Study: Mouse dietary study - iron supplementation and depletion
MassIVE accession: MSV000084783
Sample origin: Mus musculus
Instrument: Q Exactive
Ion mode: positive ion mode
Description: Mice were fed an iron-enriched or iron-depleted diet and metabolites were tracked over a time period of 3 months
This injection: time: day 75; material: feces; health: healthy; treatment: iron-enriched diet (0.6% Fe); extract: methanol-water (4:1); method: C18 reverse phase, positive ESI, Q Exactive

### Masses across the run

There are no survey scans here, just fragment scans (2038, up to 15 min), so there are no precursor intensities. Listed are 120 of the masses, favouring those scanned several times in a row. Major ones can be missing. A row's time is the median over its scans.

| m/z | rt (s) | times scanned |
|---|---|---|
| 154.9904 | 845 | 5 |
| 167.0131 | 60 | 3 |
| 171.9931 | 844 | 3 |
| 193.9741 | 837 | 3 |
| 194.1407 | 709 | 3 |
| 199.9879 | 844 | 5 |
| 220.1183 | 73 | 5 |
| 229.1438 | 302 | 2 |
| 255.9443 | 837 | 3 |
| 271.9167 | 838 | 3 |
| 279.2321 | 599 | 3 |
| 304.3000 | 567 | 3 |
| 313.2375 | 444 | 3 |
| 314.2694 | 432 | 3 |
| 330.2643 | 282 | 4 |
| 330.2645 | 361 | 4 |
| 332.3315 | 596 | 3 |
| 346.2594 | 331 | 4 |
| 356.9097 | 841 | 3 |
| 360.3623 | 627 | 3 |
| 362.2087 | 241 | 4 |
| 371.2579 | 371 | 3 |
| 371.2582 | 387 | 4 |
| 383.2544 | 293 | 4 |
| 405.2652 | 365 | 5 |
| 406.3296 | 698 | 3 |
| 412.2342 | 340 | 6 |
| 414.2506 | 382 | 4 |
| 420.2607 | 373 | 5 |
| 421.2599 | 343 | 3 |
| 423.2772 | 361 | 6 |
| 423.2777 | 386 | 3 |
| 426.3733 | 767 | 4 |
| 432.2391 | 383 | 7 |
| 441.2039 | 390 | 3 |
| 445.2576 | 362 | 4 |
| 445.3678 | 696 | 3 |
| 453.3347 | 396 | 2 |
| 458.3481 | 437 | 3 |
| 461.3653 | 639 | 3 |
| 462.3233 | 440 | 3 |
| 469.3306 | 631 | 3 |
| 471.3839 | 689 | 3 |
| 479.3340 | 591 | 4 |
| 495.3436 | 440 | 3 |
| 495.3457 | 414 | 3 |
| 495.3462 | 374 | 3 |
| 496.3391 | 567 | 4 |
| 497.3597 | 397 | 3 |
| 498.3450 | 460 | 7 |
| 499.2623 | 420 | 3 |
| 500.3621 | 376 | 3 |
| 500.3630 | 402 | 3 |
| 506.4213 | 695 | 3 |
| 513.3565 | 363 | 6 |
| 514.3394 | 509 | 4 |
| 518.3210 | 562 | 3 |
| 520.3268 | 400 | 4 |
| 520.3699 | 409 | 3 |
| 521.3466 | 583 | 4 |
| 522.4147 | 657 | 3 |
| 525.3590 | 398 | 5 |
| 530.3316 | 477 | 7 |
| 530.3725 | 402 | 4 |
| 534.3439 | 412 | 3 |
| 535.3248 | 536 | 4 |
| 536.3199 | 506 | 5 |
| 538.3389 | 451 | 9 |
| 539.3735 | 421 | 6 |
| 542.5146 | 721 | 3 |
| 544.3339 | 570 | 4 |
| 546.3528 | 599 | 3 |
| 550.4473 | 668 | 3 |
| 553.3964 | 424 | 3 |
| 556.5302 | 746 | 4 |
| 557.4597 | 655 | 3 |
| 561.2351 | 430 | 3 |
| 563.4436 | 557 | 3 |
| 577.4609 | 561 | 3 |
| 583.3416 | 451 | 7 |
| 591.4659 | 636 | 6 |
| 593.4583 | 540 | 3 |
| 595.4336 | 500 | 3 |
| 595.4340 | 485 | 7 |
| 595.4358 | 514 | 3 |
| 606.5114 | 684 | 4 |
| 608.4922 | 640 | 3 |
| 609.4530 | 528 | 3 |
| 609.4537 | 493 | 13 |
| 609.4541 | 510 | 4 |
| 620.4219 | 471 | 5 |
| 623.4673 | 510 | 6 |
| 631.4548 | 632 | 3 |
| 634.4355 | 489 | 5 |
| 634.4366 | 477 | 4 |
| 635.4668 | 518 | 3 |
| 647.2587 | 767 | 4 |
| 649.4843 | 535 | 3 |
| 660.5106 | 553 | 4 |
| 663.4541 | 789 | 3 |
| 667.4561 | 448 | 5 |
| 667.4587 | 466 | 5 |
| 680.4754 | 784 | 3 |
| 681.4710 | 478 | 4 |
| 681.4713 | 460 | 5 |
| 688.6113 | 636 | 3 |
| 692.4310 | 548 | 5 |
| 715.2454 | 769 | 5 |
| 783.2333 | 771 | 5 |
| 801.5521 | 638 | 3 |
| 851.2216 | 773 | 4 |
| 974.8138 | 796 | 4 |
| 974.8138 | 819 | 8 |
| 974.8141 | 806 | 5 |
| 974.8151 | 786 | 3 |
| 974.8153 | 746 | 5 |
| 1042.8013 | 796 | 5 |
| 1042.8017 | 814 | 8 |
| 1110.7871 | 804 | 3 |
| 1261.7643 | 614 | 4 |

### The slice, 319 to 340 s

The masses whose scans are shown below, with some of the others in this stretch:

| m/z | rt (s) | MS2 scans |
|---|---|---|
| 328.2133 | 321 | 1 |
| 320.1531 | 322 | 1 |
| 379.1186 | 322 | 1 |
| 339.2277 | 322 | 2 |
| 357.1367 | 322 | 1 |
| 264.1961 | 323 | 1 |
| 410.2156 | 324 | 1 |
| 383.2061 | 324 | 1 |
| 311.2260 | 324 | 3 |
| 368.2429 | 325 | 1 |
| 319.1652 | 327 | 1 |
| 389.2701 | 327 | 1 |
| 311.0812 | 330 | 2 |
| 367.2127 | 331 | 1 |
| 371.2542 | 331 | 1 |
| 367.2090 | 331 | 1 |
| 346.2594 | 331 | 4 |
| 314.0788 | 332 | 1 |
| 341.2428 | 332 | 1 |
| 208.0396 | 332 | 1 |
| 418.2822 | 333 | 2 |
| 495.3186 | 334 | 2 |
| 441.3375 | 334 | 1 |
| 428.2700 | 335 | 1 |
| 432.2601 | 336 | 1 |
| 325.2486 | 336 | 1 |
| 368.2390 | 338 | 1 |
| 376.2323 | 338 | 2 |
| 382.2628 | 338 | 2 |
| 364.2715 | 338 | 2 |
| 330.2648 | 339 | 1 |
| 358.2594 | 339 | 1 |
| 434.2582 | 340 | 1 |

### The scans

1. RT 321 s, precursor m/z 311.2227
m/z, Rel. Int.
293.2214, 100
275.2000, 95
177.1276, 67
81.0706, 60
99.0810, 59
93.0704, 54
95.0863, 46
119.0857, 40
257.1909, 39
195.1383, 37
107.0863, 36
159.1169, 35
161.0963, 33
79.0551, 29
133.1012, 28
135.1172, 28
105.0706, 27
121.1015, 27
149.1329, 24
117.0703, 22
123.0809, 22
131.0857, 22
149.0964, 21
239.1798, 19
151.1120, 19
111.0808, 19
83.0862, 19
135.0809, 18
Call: Ion formula C18H31O4+; adduct and structure open.
Peak formulas, by exact mass:
- 257.1909: C18H25O+ loss of 3 H2O
- 239.1798: C18H23+
- 195.1383: C12H19O2+
- 177.1276: C12H17O+
- 161.0963: C11H13O+
- 159.1169: C12H15+
- 151.1120: C10H15O+
- 149.1329: C11H17+
- 149.0964: C10H13O+
- 135.1172: C10H15+
- 135.0809: C9H11O+
- 133.1012: C10H13+
- 131.0857: C10H11+
- 123.0809: C8H11O+
- 121.1015: C9H13+
- 119.0857: C9H11+
- 117.0703: C9H9+
- 111.0808: C7H11O+
- 107.0863: C8H11+
- 105.0706: C8H9+
- 99.0810: C6H11O+
- 95.0863: C7H11+
- 93.0704: C7H9+
- 83.0862: C6H11+
- 81.0706: C6H9+
- 79.0551: C6H7+

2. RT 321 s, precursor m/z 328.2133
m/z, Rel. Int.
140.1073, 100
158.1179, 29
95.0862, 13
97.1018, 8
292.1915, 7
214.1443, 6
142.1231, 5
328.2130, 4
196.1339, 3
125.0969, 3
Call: Ion formula C17H30NO5+; adduct and structure open.
Peak formulas, by exact mass:
- 328.2130: C17H30NO5+ (precursor)
- 292.1915: C17H26NO3+ loss of 2 H2O
- 214.1443: C11H20NO3+
- 158.1179: C8H16NO2+
- 142.1231: C8H16NO+
- 140.1073: C8H14NO+
- 97.1018: C7H13+
- 95.0862: C7H11+

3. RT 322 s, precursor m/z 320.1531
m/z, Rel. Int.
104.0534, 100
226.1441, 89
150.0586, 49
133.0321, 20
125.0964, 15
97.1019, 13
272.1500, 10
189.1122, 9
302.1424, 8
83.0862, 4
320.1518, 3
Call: Ion C14H26NO5S+, likely [M+H]+ of C14H25NO5S; structure open. Likely class: Carboxylic acids and derivatives.
Peak formulas, by exact mass:
- 320.1518: C14H26NO5S+ (precursor)
- 302.1424: C14H24NO4S+ loss of H2O
- 272.1500: C13H22NO5+ loss of CH4S
- 226.1441: C12H20NO3+ loss of C2H6O2S
- 189.1122: C9H17O4+
- 150.0586: C5H12NO2S+
- 133.0321: C5H9O2S+
- 125.0964: C8H13O+
- 104.0534: C4H10NS+
- 97.1019: C7H13+
Ranked candidates for C14H25NO5S [M+H]+:
- CSCCC(NC(=O)CCCCCCCC(=O)O)C(=O)O (in silico) (22%)
- none of these (78%)

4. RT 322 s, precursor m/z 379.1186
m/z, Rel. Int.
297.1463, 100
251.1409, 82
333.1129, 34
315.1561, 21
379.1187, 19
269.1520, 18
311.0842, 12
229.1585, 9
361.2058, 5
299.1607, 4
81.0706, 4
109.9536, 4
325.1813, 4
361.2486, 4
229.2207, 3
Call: Ion C17H24NaO6S+, likely [M+Na]+ of C17H24O6S; structure open. Another ion of the same compound would help confirm this.
Peak formulas, by exact mass:
- 379.1187: C17H24NaO6S+ (precursor)
- 333.1129: C16H22NaO4S+ loss of CH2O2
- 297.1463: C17H22NaO3+ loss of H2O3S
- 269.1520: C16H22NaO2+
- 251.1409: C16H20NaO+
- 229.1585: C16H21O+
- 81.0706: C6H9+

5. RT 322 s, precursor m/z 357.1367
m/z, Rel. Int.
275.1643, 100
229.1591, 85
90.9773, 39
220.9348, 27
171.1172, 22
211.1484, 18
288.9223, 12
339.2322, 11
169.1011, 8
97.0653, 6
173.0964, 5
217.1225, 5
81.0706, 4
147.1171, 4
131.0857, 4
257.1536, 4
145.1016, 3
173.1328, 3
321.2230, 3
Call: Appears at about the same time as scan 4, and together they fit one molecule, C17H24O6S, as [M+Na]+ there and [M+H]+ here. The ion is then C17H25O6S+.
Peak formulas, by exact mass:
- 275.1643: C17H23O3+ loss of H2O3S
- 229.1591: C16H21O+
- 217.1225: C14H17O2+
- 211.1484: C16H19+
- 173.0964: C12H13O+
- 171.1172: C13H15+
- 169.1011: C13H13+
- 97.0653: C6H9O+
- 81.0706: C6H9+

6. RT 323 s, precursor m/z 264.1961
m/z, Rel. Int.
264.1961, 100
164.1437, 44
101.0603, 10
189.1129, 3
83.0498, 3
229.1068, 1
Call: Ion formula C16H26NO2+; adduct and structure open.
Peak formulas, by exact mass:
- 264.1961: C16H26NO2+ (precursor)
- 164.1437: C11H18N+
- 101.0603: C5H9O2+
- 83.0498: C5H7O+

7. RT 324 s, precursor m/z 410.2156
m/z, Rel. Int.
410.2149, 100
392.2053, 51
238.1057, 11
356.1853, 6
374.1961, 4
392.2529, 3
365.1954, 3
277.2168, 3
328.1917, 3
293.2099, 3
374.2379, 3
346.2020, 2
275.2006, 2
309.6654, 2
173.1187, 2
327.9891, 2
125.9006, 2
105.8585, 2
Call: Level 4: C19H33NO7 | [M+Na]+.
Peak formulas, by exact mass:
- 410.2149: C19H33NNaO7+ (precursor)
- 392.2053: C19H31NNaO6+ loss of H2O
- 365.1954: C18H30NaO6+ loss of CH3NO
- 293.2099: C16H30NaO3+
- 277.2168: C18H29O2+
- 238.1057: C10H17NNaO4+

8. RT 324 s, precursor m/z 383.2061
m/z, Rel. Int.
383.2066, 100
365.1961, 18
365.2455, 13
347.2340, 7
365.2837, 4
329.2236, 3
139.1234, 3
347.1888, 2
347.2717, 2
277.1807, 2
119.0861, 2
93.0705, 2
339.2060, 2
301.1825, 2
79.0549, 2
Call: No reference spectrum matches. Formula: undetermined. Precursor loses H2O to 365.1961. By mass alone: 139.1234 C8H15N2+, 119.0861 C9H11+, 93.0705 C7H9+, 79.0549 C6H7+.

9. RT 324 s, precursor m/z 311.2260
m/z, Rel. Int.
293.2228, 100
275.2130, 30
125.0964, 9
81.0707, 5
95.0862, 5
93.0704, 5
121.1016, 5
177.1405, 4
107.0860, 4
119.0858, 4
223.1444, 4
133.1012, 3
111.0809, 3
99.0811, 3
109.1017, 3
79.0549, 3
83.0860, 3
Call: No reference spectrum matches. Formula: undetermined. By mass alone: 95.0862 C7H11+, 81.0707 C6H9+.

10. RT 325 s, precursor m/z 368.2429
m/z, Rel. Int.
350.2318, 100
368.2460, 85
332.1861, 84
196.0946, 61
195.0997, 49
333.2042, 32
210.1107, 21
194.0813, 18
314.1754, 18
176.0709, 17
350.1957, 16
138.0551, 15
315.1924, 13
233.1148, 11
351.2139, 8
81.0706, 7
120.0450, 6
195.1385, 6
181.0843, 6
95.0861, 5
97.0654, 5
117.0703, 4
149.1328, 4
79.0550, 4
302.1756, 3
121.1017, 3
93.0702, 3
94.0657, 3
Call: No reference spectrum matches. Formula: undetermined. By mass alone: 95.0861 C7H11+, 81.0706 C6H9+.

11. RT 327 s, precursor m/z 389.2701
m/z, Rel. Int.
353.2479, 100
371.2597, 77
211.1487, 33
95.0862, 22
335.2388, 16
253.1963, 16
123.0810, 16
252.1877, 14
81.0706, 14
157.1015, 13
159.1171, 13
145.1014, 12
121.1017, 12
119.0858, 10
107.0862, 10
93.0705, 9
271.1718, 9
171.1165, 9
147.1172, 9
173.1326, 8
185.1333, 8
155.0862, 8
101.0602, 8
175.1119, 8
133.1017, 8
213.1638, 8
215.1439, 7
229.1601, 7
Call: Ion C24H37O4+, likely [M+H-2H2O]+ of C24H40O6; structure open. Likely class: Steroids and steroid derivatives.
Peak formulas, by exact mass:
- 371.2597: C24H35O3+ loss of H2O
- 353.2479: C24H33O2+ loss of 2 H2O
- 335.2388: C24H31O+ loss of 3 H2O
- 253.1963: C19H25+
- 252.1877: C19H24+•
- 229.1601: C16H21O+
- 215.1439: C15H19O+
- 213.1638: C16H21+
- 211.1487: C16H19+
- 185.1333: C14H17+
- 175.1119: C12H15O+
- 173.1326: C13H17+
- 171.1165: C13H15+
- 159.1171: C12H15+
- 157.1015: C12H13+
- 155.0862: C12H11+
- 147.1172: C11H15+
- 145.1014: C11H13+
- 133.1017: C10H13+
- 123.0810: C8H11O+
- 121.1017: C9H13+
- 119.0858: C9H11+
- 107.0862: C8H11+
- 101.0602: C5H9O2+
- 95.0862: C7H11+
- 93.0705: C7H9+
- 81.0706: C6H9+
Ranked candidates:
- 3beta,7alpha,12alpha-Trihydroxychol-5-en-24-oic Acid, CC(CCC(=O)O)C1CCC2C3C(O)C=C4CC(O)CCC4(C)C3CC(O)C12C as [M+H-H2O]+ (11%)
- CC(CCC(=O)O)C1CCC2C3C(O)C(O)C4CC(O)CCC4(C)C3CC(O)C12C as [M+H-2H2O]+ (5%)
- CC(CCC(=O)O)C1CCC2C3C(=O)C(O)C4CC(O)CCC4(C)C3CCC12C as [M+H-H2O]+ (4%)
- none of these (80%)

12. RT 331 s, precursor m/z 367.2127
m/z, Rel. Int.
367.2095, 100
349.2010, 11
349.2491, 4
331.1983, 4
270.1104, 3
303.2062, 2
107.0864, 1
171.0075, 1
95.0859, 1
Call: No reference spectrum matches. Formula: undetermined. By mass alone: 107.0864 C8H11+, 95.0859 C7H11+.

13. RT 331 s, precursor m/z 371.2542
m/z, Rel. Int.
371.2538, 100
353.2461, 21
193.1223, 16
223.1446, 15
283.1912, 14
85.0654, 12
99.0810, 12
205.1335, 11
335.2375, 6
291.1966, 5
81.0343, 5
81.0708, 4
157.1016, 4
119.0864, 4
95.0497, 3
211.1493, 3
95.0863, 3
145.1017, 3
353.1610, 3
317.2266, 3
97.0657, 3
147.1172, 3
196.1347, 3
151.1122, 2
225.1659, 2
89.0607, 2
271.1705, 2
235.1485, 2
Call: Ion formula probably C19H35N2O5+. Another ion of the same compound would help confirm this.
Peak formulas, by exact mass:
- 371.2538: C19H35N2O5+ (precursor)
- 353.2461: C19H33N2O4+ loss of H2O
- 291.1966: C18H27O3+
- 283.1912: C16H27O4+ loss of C3H8N2O
- 271.1705: C18H23O2+
- 223.1446: C12H19N2O2+
- 211.1493: C16H19+
- 196.1347: C11H18NO2+
- 193.1223: C12H17O2+
- 157.1016: C12H13+
- 151.1122: C10H15O+
- 147.1172: C11H15+
- 145.1017: C11H13+
- 119.0864: C9H11+
- 99.0810: C6H11O+
- 97.0657: C6H9O+
- 95.0863: C7H11+
- 95.0497: C6H7O+
- 85.0654: C5H9O+
- 81.0708: C6H9+
- 81.0343: C5H5O+

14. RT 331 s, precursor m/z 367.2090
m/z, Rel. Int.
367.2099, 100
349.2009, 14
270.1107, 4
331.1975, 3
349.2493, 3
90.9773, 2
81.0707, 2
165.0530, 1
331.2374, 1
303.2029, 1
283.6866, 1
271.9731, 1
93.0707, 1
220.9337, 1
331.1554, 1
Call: Ion formula probably C18H32NaO6+.
Peak formulas, by exact mass:
- 367.2099: C18H32NaO6+ (precursor)
- 349.2009: C18H30NaO5+ loss of H2O
- 165.0530: C7H10NaO3+
- 93.0707: C7H9+
- 81.0707: C6H9+

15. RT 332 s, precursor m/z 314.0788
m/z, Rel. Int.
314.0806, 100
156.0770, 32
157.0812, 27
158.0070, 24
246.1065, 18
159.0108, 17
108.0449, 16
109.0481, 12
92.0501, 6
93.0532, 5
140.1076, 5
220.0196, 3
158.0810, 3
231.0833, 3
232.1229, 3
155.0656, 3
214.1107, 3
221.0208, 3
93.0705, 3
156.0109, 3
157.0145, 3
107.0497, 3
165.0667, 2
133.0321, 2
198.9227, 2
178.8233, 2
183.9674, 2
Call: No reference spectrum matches. Formula: undetermined. By mass alone: 156.0770 C6H10N3O2+, 140.1076 C8H14NO+, 108.0449 C6H6NO+, 107.0497 C7H7O+, 93.0705 C7H9+, 92.0501 C6H6N+.

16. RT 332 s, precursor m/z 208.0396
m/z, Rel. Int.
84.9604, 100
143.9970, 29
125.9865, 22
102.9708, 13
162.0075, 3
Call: Reads as calcium adduct ion (CaC7H10N3O2+).

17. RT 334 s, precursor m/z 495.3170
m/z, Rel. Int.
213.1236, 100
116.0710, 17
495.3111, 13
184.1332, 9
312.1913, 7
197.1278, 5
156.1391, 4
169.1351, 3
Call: Ion formula probably C25H43N4O6+.
Peak formulas, by exact mass:
- 312.1913: C15H26N3O4+
- 213.1236: C10H17N2O3+
- 184.1332: C10H18NO2+
- 116.0710: C5H10NO2+

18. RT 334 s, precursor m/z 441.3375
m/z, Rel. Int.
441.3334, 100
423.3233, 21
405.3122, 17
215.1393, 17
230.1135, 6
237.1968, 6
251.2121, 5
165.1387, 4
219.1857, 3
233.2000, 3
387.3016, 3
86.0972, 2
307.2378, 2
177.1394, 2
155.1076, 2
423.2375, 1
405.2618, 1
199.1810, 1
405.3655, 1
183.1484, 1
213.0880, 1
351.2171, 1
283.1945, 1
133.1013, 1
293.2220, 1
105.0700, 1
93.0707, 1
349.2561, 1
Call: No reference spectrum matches. Formula: undetermined. By mass alone: 165.1387 C10H17N2+, 155.1076 C9H15O2+, 86.0972 C5H12N+.

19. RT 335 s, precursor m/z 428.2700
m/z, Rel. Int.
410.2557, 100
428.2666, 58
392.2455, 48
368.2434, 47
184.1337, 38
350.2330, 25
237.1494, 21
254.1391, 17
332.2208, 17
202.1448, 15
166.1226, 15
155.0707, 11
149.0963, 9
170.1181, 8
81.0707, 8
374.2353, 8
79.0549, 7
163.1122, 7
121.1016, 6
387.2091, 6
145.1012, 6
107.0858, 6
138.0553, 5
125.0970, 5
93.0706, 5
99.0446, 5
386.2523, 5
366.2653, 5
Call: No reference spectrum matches. Formula: undetermined. By mass alone: 145.1012 C11H13+, 125.0970 C8H13O+, 121.1016 C9H13+, 107.0858 C8H11+, 99.0446 C5H7O2+, 93.0706 C7H9+, 81.0707 C6H9+, 79.0549 C6H7+.

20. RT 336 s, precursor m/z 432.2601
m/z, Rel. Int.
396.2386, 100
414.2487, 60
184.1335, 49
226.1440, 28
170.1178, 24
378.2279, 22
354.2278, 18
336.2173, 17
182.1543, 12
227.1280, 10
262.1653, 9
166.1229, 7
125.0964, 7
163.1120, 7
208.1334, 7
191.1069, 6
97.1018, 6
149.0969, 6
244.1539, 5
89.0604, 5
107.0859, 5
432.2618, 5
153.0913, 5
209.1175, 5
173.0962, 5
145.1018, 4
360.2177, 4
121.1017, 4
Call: Ion formula probably C21H38NO8+. The call may need more than this one scan.
Peak formulas, by exact mass:
- 432.2618: C21H38NO8+ (precursor)
- 414.2487: C21H36NO7+ loss of H2O
- 396.2386: C21H34NO6+ loss of 2 H2O
- 378.2279: C21H32NO5+ loss of 3 H2O
- 360.2177: C21H30NO4+
- 354.2278: C19H32NO5+ loss of C2H6O3
- 336.2173: C19H30NO4+
- 262.1653: C12H24NO5+
- 227.1280: C12H19O4+
- 226.1440: C12H20NO3+
- 209.1175: C12H17O3+
- 208.1334: C12H18NO2+
- 191.1069: C12H15O2+
- 184.1335: C10H18NO2+
- 182.1543: C11H20NO+
- 173.0962: C12H13O+
- 170.1178: C9H16NO2+
- 166.1229: C10H16NO+
- 163.1120: C11H15O+
- 153.0913: C9H13O2+
- 149.0969: C10H13O+
- 145.1018: C11H13+
- 125.0964: C8H13O+
- 121.1017: C9H13+
- 107.0859: C8H11+
- 97.1018: C7H13+
- 89.0604: C4H9O2+

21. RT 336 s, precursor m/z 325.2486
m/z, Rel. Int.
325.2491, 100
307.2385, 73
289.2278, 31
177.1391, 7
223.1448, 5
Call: Ion C18H33N2O3+, likely [M+H]+ of C18H32N2O3; structure open.
Peak formulas, by exact mass:
- 325.2491: C18H33N2O3+ (precursor)
- 307.2385: C18H31N2O2+ loss of H2O
- 289.2278: C18H29N2O+ loss of 2 H2O
- 223.1448: C12H19N2O2+
- 177.1391: C11H17N2+

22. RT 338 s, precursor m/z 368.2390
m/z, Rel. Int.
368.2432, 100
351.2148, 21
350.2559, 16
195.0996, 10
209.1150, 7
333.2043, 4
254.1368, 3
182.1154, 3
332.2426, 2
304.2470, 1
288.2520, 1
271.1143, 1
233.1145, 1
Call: Ion formula probably C18H35NNaO5+. Another ion of the same compound would help confirm this.
Peak formulas, by exact mass:
- 368.2432: C18H35NNaO5+ (precursor)
- 351.2148: C18H32NaO5+ loss of NH3
- 254.1368: C11H21NNaO4+
- 209.1150: C10H18NaO3+
- 195.0996: C9H16NaO3+
- 182.1154: C8H17NNaO2+

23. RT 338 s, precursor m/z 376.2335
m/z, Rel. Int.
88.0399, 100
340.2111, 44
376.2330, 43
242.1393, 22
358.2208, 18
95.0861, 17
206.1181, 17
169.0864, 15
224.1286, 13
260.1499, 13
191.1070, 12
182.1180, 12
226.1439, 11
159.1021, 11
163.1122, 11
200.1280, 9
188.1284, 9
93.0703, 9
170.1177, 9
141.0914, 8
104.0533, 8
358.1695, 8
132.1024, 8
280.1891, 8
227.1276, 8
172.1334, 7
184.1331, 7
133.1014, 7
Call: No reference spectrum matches. Formula: undetermined. By mass alone: 133.1014 C10H13+, 132.1024 C6H14NO2+, 95.0861 C7H11+, 93.0703 C7H9+, 88.0399 C3H6NO2+.

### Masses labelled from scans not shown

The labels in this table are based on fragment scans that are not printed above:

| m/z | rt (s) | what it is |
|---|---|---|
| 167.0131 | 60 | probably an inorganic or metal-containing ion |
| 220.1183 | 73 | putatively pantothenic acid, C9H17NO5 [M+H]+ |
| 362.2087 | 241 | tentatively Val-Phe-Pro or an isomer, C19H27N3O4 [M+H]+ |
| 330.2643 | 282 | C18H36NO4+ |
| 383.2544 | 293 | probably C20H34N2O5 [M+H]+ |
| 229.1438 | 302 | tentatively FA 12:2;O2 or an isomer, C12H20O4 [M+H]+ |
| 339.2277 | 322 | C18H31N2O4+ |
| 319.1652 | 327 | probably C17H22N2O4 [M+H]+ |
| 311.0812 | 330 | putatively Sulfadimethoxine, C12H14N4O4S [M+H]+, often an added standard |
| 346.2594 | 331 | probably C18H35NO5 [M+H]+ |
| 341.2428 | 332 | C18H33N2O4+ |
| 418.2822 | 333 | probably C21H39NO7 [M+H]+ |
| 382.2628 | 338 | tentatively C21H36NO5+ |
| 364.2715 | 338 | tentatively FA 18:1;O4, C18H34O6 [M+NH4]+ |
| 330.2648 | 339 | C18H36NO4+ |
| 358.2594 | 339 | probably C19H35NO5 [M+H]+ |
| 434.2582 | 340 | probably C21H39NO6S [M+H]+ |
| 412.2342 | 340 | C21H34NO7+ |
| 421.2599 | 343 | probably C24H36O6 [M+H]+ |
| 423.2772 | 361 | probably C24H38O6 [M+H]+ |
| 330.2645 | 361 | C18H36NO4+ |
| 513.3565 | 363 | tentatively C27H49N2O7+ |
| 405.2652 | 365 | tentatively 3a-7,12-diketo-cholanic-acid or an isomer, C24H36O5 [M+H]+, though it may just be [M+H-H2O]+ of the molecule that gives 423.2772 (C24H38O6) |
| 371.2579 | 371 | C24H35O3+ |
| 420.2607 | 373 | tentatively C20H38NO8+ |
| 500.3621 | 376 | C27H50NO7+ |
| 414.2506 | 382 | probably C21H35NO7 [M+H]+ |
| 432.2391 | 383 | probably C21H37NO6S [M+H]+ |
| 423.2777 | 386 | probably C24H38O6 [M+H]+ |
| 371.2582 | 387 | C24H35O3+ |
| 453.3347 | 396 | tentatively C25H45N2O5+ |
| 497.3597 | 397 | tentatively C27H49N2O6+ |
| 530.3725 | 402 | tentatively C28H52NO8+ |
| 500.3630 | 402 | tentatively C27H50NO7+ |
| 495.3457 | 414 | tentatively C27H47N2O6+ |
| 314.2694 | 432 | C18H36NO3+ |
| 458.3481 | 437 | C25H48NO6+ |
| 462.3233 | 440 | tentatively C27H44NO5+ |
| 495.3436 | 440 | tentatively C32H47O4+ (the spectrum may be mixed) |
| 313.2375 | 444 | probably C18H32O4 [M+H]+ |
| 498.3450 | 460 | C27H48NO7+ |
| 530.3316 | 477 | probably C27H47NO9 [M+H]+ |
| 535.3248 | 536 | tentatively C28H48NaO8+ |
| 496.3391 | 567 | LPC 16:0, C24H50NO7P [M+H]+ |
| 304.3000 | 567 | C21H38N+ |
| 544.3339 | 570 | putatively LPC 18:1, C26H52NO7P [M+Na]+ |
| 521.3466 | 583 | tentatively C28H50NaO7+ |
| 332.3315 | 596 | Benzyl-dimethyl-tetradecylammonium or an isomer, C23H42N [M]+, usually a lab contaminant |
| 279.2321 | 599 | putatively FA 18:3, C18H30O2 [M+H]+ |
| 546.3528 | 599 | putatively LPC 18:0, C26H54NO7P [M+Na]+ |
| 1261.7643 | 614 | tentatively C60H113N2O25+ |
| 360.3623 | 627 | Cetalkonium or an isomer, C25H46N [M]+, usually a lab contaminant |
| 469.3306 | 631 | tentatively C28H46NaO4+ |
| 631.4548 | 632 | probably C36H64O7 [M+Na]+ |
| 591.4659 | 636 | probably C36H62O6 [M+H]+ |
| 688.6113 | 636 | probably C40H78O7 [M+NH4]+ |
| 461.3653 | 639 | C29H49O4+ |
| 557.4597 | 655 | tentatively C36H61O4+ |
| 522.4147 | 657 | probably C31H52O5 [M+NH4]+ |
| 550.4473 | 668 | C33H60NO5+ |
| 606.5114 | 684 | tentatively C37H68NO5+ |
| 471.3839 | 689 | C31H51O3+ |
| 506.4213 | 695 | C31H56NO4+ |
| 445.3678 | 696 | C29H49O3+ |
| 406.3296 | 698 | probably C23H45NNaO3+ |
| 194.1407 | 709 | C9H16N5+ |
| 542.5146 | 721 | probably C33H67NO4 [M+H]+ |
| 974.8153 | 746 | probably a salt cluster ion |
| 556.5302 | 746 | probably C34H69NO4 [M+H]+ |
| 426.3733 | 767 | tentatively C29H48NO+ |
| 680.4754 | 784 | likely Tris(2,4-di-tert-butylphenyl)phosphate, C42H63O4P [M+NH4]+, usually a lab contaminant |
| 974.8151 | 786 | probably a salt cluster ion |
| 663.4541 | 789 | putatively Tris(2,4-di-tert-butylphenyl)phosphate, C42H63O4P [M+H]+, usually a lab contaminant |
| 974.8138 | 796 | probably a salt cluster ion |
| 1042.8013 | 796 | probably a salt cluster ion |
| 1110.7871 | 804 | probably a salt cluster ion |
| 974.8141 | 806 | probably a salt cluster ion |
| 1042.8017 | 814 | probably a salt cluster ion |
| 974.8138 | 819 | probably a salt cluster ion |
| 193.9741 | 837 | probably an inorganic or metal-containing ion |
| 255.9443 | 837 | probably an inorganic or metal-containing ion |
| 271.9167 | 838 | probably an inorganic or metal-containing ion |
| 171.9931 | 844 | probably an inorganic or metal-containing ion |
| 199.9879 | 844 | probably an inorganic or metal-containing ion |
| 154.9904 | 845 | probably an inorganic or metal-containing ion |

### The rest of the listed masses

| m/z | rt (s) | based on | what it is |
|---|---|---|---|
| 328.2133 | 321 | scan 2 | C17H30NO5+ |
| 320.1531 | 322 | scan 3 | probably C14H25NO5S [M+H]+ |
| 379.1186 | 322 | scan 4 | probably C17H24O6S [M+Na]+ |
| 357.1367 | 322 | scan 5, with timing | probably [M+H]+ of the molecule that gives 379.1186 (C17H24O6S) |
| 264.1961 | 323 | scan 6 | C16H26NO2+ |
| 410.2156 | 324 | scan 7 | probably C19H33NO7 [M+Na]+ |
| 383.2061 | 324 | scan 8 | unknown |
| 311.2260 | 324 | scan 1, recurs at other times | C18H31O4+ (perhaps background, or a peak's tail) |
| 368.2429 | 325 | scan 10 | unknown |
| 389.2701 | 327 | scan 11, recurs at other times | probably C24H40O6 [M+H-2H2O]+ (perhaps background, or a peak's tail) |
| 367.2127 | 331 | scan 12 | unknown |
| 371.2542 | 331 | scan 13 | tentatively C19H35N2O5+ |
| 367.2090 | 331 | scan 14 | tentatively C18H32NaO6+ |
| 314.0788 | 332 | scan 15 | unknown |
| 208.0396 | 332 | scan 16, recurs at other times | probably a calcium adduct ion (perhaps background, or a peak's tail) |
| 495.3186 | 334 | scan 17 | tentatively C25H43N4O6+ |
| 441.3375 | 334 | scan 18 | unknown |
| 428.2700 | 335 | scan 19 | unknown |
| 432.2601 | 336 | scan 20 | tentatively C21H38NO8+ |
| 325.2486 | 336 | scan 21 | probably C18H32N2O3 [M+H]+ |
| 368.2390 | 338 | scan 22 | tentatively C18H35NNaO5+ |
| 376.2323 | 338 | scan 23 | unknown |
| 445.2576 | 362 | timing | probably [M+Na]+ of the molecule that gives 423.2772 (C24H38O6) |
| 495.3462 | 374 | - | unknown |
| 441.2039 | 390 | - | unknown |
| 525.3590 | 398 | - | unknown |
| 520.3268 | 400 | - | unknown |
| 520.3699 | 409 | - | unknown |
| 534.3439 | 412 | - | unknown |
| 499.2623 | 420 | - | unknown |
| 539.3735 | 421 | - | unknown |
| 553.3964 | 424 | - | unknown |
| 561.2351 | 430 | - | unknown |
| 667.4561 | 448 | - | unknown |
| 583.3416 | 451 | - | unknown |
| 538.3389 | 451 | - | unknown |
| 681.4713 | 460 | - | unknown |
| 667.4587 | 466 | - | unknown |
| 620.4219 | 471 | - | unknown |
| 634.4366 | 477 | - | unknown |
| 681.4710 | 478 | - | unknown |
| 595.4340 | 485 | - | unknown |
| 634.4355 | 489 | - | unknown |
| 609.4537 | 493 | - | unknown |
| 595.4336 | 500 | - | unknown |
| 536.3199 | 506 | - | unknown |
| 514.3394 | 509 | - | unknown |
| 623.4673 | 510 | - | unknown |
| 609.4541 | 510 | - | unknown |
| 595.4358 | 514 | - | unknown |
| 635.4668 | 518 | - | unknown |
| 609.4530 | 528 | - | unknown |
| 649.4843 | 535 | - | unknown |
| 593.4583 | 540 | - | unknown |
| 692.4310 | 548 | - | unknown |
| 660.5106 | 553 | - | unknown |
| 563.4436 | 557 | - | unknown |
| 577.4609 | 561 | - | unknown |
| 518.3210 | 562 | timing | probably [M+Na]+ of the molecule that gives 496.3391 (LPC 16:0) |
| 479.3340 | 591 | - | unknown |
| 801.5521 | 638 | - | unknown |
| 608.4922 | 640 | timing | probably [M+NH4]+ of the molecule that gives 591.4659 (C36H62O6) |
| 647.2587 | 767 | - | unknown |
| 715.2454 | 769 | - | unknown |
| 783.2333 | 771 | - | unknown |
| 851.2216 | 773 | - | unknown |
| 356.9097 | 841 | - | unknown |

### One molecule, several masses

- At 322 s, 2 masses probably come from one molecule, C17H24O6S: 379.1186 [M+Na]+ and 357.1367 [M+H]+.
- At 361 s, 2 masses probably come from one molecule, C24H38O6: 423.2772 [M+H]+ and 445.2576 [M+Na]+.
- At 567 s, 2 masses probably come from one molecule, LPC 16:0 (C24H50NO7P): 496.3391 [M+H]+ and 518.3210 [M+Na]+.
- At 636 s, 2 masses probably come from one molecule, C36H62O6: 591.4659 [M+H]+ and 608.4922 [M+NH4]+.